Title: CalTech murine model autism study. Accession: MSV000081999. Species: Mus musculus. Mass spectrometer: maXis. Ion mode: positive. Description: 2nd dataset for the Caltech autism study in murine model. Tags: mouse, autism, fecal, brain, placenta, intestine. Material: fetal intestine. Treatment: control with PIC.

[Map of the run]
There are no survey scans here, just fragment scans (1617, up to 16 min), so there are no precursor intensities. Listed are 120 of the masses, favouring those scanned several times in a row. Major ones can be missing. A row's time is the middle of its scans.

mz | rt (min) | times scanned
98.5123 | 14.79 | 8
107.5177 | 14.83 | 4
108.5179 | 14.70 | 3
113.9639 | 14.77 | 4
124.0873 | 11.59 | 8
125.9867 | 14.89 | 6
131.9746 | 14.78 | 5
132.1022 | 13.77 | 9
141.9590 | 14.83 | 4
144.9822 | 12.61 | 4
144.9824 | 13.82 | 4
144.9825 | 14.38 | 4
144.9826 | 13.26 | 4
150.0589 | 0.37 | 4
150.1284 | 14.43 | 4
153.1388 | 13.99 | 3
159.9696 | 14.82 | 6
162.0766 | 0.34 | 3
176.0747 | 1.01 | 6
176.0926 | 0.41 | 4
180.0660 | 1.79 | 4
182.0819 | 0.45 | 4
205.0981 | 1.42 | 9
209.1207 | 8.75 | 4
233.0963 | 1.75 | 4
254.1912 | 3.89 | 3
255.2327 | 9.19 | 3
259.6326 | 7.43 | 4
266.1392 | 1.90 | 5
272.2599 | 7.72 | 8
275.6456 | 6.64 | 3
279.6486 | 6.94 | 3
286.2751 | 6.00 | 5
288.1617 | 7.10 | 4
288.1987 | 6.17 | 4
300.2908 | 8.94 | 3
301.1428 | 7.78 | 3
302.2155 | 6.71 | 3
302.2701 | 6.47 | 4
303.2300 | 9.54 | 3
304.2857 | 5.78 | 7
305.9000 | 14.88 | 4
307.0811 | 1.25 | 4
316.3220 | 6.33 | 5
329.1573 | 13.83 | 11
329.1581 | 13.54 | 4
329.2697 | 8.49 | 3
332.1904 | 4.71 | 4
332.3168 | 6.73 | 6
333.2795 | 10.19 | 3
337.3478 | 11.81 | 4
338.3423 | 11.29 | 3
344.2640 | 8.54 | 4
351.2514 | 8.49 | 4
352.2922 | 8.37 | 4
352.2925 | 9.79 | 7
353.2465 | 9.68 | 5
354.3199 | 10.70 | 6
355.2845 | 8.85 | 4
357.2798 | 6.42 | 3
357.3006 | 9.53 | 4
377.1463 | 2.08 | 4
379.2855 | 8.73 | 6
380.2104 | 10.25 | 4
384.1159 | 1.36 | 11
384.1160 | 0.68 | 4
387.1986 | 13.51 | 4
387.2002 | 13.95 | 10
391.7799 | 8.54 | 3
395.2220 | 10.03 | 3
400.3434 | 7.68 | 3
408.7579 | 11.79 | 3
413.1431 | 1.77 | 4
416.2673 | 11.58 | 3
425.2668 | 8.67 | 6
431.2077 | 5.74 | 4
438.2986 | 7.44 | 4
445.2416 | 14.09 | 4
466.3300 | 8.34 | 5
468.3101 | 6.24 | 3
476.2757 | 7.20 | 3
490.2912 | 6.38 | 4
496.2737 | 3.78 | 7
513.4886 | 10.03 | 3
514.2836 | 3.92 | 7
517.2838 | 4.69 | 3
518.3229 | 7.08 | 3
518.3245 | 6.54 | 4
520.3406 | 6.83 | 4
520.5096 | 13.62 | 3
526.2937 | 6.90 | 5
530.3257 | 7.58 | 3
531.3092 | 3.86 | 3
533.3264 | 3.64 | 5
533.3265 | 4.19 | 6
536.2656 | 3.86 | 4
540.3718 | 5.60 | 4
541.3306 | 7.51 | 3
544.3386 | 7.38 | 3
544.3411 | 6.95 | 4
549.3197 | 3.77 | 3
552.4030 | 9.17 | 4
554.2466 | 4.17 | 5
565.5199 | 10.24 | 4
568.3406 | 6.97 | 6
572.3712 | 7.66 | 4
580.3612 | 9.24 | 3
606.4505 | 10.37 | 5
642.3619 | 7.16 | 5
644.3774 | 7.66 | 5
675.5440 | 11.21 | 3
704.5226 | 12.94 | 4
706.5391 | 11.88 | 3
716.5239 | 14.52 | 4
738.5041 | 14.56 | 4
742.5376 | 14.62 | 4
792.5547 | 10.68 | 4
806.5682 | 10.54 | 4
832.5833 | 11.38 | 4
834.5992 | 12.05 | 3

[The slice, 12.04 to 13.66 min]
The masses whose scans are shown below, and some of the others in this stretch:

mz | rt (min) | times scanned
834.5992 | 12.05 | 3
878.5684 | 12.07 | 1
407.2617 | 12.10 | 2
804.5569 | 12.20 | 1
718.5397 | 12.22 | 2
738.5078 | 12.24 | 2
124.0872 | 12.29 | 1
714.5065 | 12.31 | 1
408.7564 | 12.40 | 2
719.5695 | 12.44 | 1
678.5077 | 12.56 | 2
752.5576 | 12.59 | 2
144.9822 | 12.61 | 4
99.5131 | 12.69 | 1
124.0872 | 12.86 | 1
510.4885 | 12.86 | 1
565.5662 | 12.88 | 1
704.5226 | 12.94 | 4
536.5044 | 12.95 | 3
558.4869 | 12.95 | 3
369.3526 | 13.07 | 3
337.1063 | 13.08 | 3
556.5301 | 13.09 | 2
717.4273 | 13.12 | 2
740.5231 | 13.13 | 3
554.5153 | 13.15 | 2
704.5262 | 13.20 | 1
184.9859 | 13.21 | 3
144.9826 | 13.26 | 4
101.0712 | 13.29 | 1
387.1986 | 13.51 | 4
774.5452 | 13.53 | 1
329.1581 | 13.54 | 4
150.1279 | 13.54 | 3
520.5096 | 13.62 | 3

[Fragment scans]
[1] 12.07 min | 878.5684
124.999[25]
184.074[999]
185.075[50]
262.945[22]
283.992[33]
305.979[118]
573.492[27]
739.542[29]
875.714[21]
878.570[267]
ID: [M+H]+ of PC 44:12, C52H80NO8P (rule-based lipid annotation). Only the total of carbons and double bonds is known.
Annotated peaks:
184.074: C5H15NO4P+
878.570: precursor

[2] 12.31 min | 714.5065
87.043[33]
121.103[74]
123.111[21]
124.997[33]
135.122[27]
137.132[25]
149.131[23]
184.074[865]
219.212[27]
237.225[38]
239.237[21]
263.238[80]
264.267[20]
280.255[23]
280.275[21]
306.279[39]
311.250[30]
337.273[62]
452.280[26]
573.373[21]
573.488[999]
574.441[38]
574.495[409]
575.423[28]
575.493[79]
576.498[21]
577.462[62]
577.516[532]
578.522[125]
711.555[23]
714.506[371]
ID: Composition C39H73NO8P+; not identified further.
Annotated peaks:
184.074: C5H15NO4P+
263.238: C18H31O+
573.488: C37H65O4+
574.495: C33H69NO4P+
577.462: C32H66O6P+
714.506: precursor

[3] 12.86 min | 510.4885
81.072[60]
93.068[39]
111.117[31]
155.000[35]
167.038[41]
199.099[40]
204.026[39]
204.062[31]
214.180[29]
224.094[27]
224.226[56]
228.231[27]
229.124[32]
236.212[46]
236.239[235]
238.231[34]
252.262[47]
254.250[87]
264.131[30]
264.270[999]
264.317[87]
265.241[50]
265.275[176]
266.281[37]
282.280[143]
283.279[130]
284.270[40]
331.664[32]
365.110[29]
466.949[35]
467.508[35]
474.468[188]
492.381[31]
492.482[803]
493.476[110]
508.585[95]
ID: Fragments are those of a ceramide. Mass fits Cer 18:1;O2/14:0, C32H63NO3, as [M+H]+.
Annotated peaks:
236.239: C16H30N+
264.270: C18H34N+
282.280: C18H36NO+
474.468: C32H60NO+ loss of 2 H2O

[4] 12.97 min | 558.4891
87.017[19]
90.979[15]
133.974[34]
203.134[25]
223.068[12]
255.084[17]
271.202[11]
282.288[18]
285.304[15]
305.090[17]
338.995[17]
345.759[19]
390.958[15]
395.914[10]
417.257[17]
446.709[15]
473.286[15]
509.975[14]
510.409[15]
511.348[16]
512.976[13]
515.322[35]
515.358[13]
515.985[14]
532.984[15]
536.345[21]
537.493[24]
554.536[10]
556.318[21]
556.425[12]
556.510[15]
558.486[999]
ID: Composition C34H65NNaO3+; not identified further. This ion alone may not settle the call.

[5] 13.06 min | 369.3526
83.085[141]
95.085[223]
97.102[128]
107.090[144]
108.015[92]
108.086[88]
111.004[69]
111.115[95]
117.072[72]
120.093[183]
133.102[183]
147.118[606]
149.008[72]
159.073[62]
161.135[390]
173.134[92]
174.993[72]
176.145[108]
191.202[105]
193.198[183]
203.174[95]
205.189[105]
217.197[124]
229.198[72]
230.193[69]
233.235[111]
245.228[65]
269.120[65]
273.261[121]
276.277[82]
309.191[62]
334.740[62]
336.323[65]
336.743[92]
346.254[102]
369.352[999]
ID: Tentatively Cholesterol, CC(C)CCCC(C)C1CCC2C3CC=C4CC(O)CCC4(C)C3CCC12C or a related isomer (C27H46O, [M+H-H2O]+).

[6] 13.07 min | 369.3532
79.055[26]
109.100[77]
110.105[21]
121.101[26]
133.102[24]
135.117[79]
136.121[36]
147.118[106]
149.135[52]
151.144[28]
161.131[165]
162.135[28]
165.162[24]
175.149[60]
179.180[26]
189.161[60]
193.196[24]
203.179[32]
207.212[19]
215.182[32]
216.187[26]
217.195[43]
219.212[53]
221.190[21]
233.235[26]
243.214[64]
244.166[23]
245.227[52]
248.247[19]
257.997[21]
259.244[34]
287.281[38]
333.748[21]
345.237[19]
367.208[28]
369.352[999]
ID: Best ion formula, uncertain: C27H45+.

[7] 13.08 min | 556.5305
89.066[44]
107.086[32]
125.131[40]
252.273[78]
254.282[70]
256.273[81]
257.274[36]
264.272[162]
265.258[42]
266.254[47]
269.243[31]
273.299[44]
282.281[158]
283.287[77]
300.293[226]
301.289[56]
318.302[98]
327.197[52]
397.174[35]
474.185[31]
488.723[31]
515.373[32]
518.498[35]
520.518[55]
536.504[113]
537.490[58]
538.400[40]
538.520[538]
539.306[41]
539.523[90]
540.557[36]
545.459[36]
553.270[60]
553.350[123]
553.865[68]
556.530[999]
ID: Likely formula C34H69NO4 ([M+H]+, ion C34H70NO4+).

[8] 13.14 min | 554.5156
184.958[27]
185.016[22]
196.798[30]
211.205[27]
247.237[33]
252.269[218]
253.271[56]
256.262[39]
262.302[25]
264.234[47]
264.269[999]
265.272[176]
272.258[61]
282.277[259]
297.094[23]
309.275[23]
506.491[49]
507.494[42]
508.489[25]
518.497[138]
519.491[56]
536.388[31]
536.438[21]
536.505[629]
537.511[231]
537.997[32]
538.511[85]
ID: Likely formula C34H67NO4 ([M+H]+, ion C34H68NO4+). A better scan would help confirm this.
Annotated peaks:
252.269: C17H34N+
264.234: C17H30NO+
264.269: C18H34N+
272.258: C16H34NO2+
536.505: C34H66NO3+ loss of H2O

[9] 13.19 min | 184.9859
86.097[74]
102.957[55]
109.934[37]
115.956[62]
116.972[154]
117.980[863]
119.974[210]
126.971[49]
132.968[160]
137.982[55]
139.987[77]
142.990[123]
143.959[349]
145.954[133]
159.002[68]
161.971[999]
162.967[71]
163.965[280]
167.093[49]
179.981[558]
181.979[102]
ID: Likely inorganic or metal-containing ion.

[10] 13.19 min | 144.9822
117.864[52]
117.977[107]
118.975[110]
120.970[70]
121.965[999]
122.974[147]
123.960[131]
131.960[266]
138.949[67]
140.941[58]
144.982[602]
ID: Likely inorganic or metal-containing ion.

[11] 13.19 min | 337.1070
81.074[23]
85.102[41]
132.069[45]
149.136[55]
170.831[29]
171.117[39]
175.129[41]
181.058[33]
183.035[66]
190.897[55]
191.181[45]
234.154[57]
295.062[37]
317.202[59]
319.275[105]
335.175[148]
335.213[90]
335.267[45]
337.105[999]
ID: Low-mass fragments fit 171.117 C13H15+, 85.102 C6H13+.

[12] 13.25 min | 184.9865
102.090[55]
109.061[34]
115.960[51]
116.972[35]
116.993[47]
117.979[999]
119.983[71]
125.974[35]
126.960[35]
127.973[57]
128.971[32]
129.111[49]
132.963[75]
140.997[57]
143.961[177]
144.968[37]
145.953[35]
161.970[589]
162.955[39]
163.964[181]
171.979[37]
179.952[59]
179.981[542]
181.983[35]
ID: Likely inorganic or metal-containing ion.

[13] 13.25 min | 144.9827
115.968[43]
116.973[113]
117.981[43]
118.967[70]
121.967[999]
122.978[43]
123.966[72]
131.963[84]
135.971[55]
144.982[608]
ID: Likely inorganic or metal-containing ion.

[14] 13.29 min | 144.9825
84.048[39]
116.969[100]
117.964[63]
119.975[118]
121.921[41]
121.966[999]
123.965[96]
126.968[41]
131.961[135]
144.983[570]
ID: Likely inorganic or metal-containing ion.

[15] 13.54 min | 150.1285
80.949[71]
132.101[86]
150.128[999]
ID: Best ion formula, uncertain: C10H16N+. A better scan would help confirm this.

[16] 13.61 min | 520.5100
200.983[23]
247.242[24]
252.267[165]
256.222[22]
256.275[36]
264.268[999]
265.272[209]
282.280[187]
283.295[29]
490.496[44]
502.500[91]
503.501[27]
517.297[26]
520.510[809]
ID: Composition C34H66NO2+; not identified further. A better scan would help confirm this.
Annotated peaks:
264.268: C18H34N+
282.280: C18H36NO+
502.500: C34H64NO+ loss of H2O
520.510: precursor

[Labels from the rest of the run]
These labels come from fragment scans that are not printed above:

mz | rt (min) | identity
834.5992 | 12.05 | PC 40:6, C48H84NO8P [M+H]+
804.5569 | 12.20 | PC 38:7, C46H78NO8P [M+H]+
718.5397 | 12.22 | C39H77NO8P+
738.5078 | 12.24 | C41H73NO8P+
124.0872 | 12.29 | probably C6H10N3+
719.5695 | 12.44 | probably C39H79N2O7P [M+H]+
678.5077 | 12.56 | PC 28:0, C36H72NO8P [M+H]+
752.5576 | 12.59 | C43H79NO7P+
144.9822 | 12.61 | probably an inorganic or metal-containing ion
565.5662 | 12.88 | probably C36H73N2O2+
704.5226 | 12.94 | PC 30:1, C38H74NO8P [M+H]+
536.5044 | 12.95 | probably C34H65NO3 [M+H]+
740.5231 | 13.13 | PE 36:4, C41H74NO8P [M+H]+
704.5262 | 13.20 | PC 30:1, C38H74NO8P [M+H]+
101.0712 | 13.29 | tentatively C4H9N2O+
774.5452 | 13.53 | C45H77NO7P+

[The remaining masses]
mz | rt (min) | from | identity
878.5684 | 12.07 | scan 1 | PC 44:12, C52H80NO8P [M+H]+
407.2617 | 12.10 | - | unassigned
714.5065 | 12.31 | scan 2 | C39H73NO8P+
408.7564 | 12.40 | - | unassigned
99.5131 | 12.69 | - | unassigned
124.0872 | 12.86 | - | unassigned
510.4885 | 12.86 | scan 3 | Cer 18:1;O2/14:0, C32H63NO3 [M+H]+
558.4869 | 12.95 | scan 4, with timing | probably [M+Na]+ of the molecule that gives 536.5044 (C34H65NO3)
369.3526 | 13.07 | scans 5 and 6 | tentatively Cholesterol or an isomer, C27H46O [M+H-H2O]+
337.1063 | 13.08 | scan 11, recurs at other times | unassigned (perhaps background, or a peak's tail)
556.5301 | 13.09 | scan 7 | probably C34H69NO4 [M+H]+
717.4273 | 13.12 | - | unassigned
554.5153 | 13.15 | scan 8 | probably C34H67NO4 [M+H]+
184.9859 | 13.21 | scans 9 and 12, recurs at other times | probably an inorganic or metal-containing ion (perhaps background, or a peak's tail)
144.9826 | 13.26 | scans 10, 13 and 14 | probably an inorganic or metal-containing ion
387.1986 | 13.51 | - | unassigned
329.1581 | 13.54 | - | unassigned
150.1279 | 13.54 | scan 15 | tentatively C10H16N+
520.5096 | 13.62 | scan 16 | probably C34H66NO2+

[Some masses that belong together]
- At 12.95 min, 2 masses probably come from one molecule, C34H65NO3: 536.5044 [M+H]+ and 558.4869 [M+Na]+.